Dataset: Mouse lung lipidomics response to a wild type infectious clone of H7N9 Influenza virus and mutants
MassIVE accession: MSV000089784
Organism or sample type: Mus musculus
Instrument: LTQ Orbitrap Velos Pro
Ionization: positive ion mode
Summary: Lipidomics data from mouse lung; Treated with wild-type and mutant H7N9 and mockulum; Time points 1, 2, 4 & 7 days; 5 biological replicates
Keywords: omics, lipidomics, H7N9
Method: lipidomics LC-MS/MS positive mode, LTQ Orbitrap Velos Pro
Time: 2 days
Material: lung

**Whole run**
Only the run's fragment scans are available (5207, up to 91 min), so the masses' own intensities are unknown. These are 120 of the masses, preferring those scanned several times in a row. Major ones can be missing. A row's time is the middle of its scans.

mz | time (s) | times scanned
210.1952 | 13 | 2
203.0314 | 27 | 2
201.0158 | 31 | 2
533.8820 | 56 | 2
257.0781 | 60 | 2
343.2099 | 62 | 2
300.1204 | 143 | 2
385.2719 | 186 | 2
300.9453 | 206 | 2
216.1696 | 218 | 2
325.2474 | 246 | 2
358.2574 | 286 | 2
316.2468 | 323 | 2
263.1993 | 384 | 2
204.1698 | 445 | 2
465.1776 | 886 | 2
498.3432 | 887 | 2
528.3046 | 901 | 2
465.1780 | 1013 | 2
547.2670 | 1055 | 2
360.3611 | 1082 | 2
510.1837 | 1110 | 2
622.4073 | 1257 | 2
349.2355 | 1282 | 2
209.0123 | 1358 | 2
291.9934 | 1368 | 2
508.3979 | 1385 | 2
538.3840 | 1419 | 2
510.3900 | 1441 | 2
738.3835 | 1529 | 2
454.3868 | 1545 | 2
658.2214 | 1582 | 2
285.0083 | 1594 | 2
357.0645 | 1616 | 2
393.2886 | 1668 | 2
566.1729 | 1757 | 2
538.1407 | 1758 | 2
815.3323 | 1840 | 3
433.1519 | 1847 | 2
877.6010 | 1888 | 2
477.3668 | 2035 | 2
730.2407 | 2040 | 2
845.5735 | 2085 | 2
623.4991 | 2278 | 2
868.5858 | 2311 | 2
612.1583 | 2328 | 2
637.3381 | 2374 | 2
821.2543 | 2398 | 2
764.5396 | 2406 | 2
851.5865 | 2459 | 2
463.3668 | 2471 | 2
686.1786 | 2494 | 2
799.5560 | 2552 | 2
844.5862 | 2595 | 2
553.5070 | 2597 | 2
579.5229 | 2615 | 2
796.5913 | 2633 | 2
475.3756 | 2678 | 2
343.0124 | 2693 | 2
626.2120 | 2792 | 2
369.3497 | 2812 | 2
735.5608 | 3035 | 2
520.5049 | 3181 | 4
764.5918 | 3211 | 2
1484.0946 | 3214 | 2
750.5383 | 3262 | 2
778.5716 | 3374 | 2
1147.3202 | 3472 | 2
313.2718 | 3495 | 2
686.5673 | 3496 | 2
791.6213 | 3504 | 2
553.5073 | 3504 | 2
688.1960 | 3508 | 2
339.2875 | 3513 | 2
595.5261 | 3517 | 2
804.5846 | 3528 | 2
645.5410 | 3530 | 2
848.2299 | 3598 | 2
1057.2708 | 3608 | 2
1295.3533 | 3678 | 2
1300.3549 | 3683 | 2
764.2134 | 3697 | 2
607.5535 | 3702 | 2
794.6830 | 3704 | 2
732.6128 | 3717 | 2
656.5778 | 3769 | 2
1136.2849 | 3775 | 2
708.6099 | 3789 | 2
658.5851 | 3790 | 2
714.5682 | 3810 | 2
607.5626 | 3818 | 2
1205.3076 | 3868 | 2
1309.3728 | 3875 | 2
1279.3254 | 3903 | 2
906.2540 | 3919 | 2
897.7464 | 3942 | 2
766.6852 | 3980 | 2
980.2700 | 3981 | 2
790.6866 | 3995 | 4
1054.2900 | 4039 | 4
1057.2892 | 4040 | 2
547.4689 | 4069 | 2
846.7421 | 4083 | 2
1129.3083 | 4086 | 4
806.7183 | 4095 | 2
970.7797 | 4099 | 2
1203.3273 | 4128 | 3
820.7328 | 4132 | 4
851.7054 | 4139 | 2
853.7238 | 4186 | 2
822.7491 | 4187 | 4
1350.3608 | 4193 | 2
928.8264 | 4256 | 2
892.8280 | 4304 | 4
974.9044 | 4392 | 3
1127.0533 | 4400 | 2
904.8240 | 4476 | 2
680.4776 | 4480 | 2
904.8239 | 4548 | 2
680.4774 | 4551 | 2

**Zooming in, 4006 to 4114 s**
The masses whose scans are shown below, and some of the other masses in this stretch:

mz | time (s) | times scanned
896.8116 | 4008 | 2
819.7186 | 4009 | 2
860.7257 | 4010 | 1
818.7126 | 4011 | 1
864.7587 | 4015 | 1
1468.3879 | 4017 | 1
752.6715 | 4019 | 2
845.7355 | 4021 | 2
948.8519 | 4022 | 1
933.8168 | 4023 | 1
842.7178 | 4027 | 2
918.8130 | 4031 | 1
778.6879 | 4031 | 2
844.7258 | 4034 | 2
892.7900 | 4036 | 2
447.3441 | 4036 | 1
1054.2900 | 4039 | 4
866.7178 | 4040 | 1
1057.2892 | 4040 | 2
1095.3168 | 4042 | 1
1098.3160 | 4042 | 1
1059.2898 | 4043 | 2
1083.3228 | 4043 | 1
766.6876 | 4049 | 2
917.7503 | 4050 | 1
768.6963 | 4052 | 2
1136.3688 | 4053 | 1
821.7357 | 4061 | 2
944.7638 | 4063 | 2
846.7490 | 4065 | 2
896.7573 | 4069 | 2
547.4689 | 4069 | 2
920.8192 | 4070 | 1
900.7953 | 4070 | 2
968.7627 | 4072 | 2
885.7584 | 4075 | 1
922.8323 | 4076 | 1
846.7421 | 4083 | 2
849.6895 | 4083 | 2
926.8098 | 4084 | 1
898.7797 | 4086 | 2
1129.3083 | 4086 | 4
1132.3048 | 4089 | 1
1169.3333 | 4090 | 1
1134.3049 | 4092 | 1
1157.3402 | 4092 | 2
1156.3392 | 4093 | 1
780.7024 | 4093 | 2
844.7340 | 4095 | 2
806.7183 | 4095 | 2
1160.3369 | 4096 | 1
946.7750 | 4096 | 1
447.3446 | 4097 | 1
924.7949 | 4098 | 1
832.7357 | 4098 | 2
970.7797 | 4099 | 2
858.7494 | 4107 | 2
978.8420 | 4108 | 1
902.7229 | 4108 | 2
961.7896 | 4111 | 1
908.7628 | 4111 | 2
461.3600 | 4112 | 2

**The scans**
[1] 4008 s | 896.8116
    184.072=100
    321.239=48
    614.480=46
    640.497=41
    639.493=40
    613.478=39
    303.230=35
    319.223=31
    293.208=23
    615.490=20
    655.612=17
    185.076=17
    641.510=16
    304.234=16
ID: Not annotated.

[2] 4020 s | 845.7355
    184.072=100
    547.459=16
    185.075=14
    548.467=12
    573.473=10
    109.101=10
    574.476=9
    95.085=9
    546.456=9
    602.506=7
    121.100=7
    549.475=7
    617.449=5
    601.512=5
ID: Fragments with one fitting formula: 121.100 C9H13+, 109.101 C8H13+, 95.085 C7H11+.

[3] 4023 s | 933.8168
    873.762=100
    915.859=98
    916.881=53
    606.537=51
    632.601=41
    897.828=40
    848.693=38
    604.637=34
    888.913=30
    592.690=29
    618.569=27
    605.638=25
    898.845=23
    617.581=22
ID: Tentative composition C57H109N2O7+. Another ion of the same compound would help confirm this.

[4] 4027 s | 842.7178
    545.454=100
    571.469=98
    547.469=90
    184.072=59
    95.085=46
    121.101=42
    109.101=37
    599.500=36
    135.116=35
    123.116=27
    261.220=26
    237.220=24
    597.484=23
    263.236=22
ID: triacylglycerol; TG 50:5; C53H92O6; [M+NH4]+.
Annotated peaks:
95.085 = C7H11+
109.101 = C8H13+
121.101 = C9H13+
123.116 = C9H15+
135.116 = C10H15+
237.220 = C16H29O+
261.220 = C18H29O+
263.236 = C18H31O+
545.454 = C35H61O4+
547.469 = C35H63O4+
571.469 = C37H63O4+
597.484 = C39H65O4+
599.500 = C39H67O4+

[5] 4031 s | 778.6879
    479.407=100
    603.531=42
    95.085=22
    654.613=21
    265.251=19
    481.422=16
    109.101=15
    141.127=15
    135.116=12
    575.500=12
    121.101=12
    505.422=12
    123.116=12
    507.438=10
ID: Lipid: TG 45:2 (C48H88O6, [M+NH4]+).
Annotated peaks:
95.085 = C7H11+
109.101 = C8H13+
121.101 = C9H13+
123.116 = C9H15+
135.116 = C10H15+
141.127 = C9H17O+
265.251 = C18H33O+
479.407 = C30H55O4+
481.422 = C30H57O4+
505.422 = C32H57O4+
507.438 = C32H59O4+
575.500 = C37H67O4+
603.531 = C39H71O4+

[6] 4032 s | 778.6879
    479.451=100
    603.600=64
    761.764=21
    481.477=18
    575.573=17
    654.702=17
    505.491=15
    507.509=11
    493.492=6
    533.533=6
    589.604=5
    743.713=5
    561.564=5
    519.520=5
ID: The ion is C48H92NO6+. This scan alone may not settle the call.

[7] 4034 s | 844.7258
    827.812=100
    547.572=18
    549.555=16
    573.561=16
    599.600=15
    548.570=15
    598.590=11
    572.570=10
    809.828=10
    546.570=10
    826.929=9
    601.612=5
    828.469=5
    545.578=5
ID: The ion is C53H96NO6+. The selected precursor is its M+2 isotope peak.

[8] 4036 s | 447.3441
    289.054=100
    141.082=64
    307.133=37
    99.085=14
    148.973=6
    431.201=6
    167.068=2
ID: Tentative composition C28H47O4+. Much of the strong signal is not assigned to this ion.

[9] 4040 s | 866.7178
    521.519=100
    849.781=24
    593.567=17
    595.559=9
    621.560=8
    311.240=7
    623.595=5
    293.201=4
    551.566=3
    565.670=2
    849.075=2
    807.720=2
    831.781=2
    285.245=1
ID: Tentative composition C55H96NO6+.

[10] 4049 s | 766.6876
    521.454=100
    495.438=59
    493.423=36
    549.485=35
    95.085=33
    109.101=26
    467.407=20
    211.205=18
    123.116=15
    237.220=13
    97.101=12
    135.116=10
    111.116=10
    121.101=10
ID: [M+NH4]+ of TG 44:1, C47H88O6 (rule-based lipid annotation). Sum composition; the individual chains are not resolved.
Annotated peaks:
95.085 = C7H11+
97.101 = C7H13+
109.101 = C8H13+
111.116 = C8H15+
121.101 = C9H13+
123.116 = C9H15+
135.116 = C10H15+
211.205 = C14H27O+
237.220 = C16H29O+
467.407 = C29H55O4+
493.423 = C31H57O4+
495.438 = C31H59O4+
521.454 = C33H61O4+
549.485 = C35H65O4+

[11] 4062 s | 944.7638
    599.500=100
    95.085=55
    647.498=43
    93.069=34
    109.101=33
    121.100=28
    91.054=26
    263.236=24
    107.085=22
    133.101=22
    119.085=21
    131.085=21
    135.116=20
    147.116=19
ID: Level 3: TG 58:10 | C61H98O6 | [M+NH4]+.
Annotated peaks:
91.054 = C7H7+
93.069 = C7H9+
95.085 = C7H11+
107.085 = C8H11+
109.101 = C8H13+
119.085 = C9H11+
121.100 = C9H13+
131.085 = C10H11+
133.101 = C10H13+
135.116 = C10H15+
147.116 = C11H15+
263.236 = C18H31O+
599.500 = C39H67O4+
647.498 = C43H67O4+

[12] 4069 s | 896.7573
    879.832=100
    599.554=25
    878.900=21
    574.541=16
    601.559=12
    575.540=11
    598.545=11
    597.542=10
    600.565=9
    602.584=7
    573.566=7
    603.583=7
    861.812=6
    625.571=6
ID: Tentative composition C55H103NNaO6+. Another ion of the same compound would help confirm this. Much of the strong signal is not assigned to this ion.

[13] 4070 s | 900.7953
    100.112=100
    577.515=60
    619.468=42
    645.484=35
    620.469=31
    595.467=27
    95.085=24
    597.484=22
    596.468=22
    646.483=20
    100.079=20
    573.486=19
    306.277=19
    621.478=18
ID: Tentative composition C57H106NO6+. Confidence 0.87.
Annotated peaks:
95.085 = C7H11+
306.277 = C20H36NO+
573.486 = C37H65O4+
577.515 = C37H69O4+

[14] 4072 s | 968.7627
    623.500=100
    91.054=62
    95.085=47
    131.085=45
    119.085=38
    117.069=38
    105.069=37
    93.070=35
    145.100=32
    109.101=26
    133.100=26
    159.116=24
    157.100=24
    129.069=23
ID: [M+NH4]+ of TG 60:12, C63H98O6 (rule-based lipid annotation).
Annotated peaks:
91.054 = C7H7+
93.070 = C7H9+
95.085 = C7H11+
105.069 = C8H9+
109.101 = C8H13+
117.069 = C9H9+
119.085 = C9H11+
129.069 = C10H9+
131.085 = C10H11+
133.100 = C10H13+
145.100 = C11H13+
157.100 = C12H13+
159.116 = C12H15+
623.500 = C41H67O4+

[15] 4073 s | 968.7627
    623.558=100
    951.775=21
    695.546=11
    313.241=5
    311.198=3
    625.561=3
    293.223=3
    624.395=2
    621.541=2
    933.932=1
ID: Tentative composition C63H102NO6+. Confidence 0.64.
Annotated peaks:
623.558 = C39H75O5+
695.546 = C44H73NO5+•

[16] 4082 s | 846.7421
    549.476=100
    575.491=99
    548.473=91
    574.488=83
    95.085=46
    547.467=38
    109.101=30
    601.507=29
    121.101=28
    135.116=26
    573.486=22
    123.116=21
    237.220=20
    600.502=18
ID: Tentative composition C53H98NO6+. The selected precursor is its M+2 isotope peak. Confidence 0.87.

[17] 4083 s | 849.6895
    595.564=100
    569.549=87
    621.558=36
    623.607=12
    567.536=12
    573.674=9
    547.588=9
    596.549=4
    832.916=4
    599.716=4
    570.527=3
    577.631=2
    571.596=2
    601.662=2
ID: Tentative composition C53H94NaO6+.
Annotated peaks:
567.536 = C36H71O4+
569.549 = C36H73O4+
595.564 = C38H75O4+

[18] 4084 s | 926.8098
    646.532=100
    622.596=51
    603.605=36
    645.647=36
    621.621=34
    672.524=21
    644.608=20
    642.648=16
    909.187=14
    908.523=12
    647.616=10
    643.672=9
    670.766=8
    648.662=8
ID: Tentative composition C59H108NO6+.

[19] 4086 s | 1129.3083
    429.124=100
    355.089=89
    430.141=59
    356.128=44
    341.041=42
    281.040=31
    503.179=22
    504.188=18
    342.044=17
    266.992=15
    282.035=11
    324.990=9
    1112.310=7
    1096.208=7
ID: Likely siloxane background ion. This scan alone may not settle the call. Confidence 0.93.

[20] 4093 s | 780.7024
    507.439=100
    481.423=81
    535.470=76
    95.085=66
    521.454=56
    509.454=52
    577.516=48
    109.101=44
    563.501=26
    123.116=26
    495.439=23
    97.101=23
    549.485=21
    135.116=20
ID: triacylglycerol; TG 45:1; C48H90O6; [M+NH4]+.
Annotated peaks:
95.085 = C7H11+
97.101 = C7H13+
109.101 = C8H13+
123.116 = C9H15+
135.116 = C10H15+
481.423 = C30H57O4+
495.439 = C31H59O4+
507.439 = C32H59O4+
509.454 = C32H61O4+
521.454 = C33H61O4+
535.470 = C34H63O4+
549.485 = C35H65O4+
563.501 = C36H67O4+
577.516 = C37H69O4+

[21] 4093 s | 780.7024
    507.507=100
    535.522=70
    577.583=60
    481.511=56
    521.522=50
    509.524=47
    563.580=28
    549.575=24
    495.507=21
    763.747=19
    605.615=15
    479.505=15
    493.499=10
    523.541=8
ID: The ion is C48H94NO6+. This scan alone may not settle the call.

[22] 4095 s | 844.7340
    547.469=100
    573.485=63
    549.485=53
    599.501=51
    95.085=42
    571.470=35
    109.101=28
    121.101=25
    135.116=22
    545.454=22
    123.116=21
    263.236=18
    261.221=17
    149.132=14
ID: Lipid: TG 50:4 (C53H94O6, [M+NH4]+).
Annotated peaks:
95.085 = C7H11+
109.101 = C8H13+
121.101 = C9H13+
123.116 = C9H15+
135.116 = C10H15+
149.132 = C11H17+
261.221 = C18H29O+
263.236 = C18H31O+
545.454 = C35H61O4+
547.469 = C35H63O4+
549.485 = C35H65O4+
571.470 = C37H63O4+
573.485 = C37H65O4+
599.501 = C39H67O4+

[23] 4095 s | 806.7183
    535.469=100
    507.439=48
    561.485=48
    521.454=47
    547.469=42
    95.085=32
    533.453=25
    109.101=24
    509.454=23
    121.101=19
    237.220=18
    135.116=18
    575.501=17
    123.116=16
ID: [M+NH4]+ of TG 47:2, C50H92O6 (rule-based lipid annotation).
Annotated peaks:
95.085 = C7H11+
109.101 = C8H13+
121.101 = C9H13+
123.116 = C9H15+
135.116 = C10H15+
237.220 = C16H29O+
507.439 = C32H59O4+
509.454 = C32H61O4+
521.454 = C33H61O4+
533.453 = C34H61O4+
535.469 = C34H63O4+
547.469 = C35H63O4+
561.485 = C36H65O4+
575.501 = C37H67O4+

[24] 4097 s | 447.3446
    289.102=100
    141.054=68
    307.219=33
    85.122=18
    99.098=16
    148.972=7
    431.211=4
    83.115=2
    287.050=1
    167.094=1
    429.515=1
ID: Tentative composition C28H47O4+. Much of the strong signal is not assigned to this ion.

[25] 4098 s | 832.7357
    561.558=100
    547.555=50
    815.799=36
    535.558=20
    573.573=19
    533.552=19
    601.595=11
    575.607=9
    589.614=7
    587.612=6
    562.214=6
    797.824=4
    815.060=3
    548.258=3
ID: Tentative composition C52H98NO6+. This scan alone may not settle the call.

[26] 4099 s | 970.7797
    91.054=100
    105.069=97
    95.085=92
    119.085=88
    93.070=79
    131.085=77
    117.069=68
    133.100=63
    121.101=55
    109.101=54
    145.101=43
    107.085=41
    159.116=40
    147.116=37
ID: Tentative composition C63H104NO6+.
Annotated peaks:
91.054 = C7H7+
93.070 = C7H9+
95.085 = C7H11+
105.069 = C8H9+
107.085 = C8H11+
109.101 = C8H13+
117.069 = C9H9+
119.085 = C9H11+
121.101 = C9H13+
131.085 = C10H11+
133.100 = C10H13+
145.101 = C11H13+
147.116 = C11H15+
159.116 = C12H15+

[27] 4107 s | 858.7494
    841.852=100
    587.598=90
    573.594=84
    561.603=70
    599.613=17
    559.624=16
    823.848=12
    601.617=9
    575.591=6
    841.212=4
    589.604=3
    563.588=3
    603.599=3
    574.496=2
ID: The ion is C54H100NO6+. This scan alone may not settle the call.

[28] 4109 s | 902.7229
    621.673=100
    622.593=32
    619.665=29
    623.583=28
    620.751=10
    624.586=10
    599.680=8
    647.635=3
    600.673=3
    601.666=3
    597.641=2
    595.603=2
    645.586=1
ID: Tentative composition C57H98NaO6+. The selected precursor is its M+1 isotope peak.

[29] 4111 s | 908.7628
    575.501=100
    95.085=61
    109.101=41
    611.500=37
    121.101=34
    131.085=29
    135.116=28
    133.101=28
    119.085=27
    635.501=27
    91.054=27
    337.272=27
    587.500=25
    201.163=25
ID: Level 3: TG 55:7 | C58H98O6 | [M+NH4]+.
Annotated peaks:
91.054 = C7H7+
95.085 = C7H11+
109.101 = C8H13+
119.085 = C9H11+
121.101 = C9H13+
131.085 = C10H11+
133.101 = C10H13+
135.116 = C10H15+
201.163 = C15H21+
337.272 = C21H37O3+
575.501 = C37H67O4+
587.500 = C38H67O4+
611.500 = C40H67O4+
635.501 = C42H67O4+

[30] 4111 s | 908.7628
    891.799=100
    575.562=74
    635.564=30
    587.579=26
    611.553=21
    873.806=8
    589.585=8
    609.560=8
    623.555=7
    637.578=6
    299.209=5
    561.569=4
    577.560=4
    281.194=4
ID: Tentative composition C58H102NO6+.

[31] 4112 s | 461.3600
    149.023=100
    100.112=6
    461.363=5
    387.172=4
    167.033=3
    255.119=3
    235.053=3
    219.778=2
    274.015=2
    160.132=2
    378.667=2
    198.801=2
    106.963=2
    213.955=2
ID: Ion C29H49O4+, likely [M+H]+ of C29H48O4; structure open. Confidence 0.91.
Structure candidates for C29H48O4 [M+H]+, most likely first:
0.16 1-O-decyl 2-O-undecyl benzene-1,2-dicarboxylate, CCCCCCCCCCCOC(=O)c1ccccc1C(=O)OCCCCCCCCCC
0.10 2-henicosoxycarbonylbenzoic acid, CCCCCCCCCCCCCCCCCCCCCOC(=O)c1ccccc1C(=O)O
0.03 2-O-heptan-2-yl 1-O-tetradecyl benzene-1,2-dicarboxylate, CCCCCCCCCCCCCCOC(=O)c1ccccc1C(=O)OC(C)CCCCC
0.71 something else
Annotated peaks:
149.023 = C8H5O3+
461.363 = precursor

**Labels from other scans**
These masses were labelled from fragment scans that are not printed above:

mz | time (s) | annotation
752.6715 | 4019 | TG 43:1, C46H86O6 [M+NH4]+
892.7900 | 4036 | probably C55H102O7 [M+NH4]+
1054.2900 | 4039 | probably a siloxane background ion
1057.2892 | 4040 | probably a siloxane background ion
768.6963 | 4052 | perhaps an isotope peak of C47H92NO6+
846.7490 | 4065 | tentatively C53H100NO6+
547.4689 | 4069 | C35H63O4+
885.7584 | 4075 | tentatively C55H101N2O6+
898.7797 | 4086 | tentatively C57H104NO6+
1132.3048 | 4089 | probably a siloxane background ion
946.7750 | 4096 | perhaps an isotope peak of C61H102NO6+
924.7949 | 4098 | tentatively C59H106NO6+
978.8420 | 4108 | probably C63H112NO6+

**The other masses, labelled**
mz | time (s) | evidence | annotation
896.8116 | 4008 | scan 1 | not assigned
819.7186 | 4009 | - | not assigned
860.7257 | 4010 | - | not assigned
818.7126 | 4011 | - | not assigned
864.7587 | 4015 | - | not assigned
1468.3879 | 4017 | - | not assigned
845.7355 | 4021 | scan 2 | not assigned
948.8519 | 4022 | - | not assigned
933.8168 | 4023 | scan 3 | tentatively C57H109N2O7+
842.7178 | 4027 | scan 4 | TG 50:5, C53H92O6 [M+NH4]+
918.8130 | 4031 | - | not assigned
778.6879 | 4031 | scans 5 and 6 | TG 45:2, C48H88O6 [M+NH4]+
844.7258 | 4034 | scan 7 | perhaps an isotope peak of C53H96NO6+
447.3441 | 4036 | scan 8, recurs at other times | tentatively C28H47O4+ (the spectrum may be mixed) (perhaps background, or a peak's tail)
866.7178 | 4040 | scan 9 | tentatively C55H96NO6+
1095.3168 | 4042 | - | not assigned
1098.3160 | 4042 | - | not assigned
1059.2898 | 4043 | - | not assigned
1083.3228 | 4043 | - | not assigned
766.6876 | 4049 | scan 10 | TG 44:1, C47H88O6 [M+NH4]+
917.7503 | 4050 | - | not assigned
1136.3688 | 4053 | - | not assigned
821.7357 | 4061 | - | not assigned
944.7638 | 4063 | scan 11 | TG 58:10, C61H98O6 [M+NH4]+
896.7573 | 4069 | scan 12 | tentatively C55H103NNaO6+ (the spectrum may be mixed)
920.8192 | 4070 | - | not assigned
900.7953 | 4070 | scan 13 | tentatively C57H106NO6+
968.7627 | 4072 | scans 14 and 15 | TG 60:12, C63H98O6 [M+NH4]+
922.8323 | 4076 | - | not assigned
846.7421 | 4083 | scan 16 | perhaps an isotope peak of C53H98NO6+
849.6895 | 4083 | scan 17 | tentatively C53H94NaO6+
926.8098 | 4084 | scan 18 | tentatively C59H108NO6+
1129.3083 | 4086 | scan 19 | probably a siloxane background ion
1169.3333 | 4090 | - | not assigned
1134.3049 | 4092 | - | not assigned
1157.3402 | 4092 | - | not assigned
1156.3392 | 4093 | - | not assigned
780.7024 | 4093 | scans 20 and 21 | TG 45:1, C48H90O6 [M+NH4]+
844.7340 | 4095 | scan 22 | TG 50:4, C53H94O6 [M+NH4]+
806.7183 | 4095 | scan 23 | TG 47:2, C50H92O6 [M+NH4]+
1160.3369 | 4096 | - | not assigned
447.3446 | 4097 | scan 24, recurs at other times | tentatively C28H47O4+ (the spectrum may be mixed) (perhaps background, or a peak's tail)
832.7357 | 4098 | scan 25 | tentatively C52H98NO6+
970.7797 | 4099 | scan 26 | tentatively C63H104NO6+
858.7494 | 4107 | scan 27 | probably C54H100NO6+
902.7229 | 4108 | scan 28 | perhaps an isotope peak of C57H98NaO6+
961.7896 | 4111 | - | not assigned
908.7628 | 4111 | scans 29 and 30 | TG 55:7, C58H98O6 [M+NH4]+
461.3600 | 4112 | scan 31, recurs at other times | probably C29H48O4 [M+H]+ (perhaps background, or a peak's tail)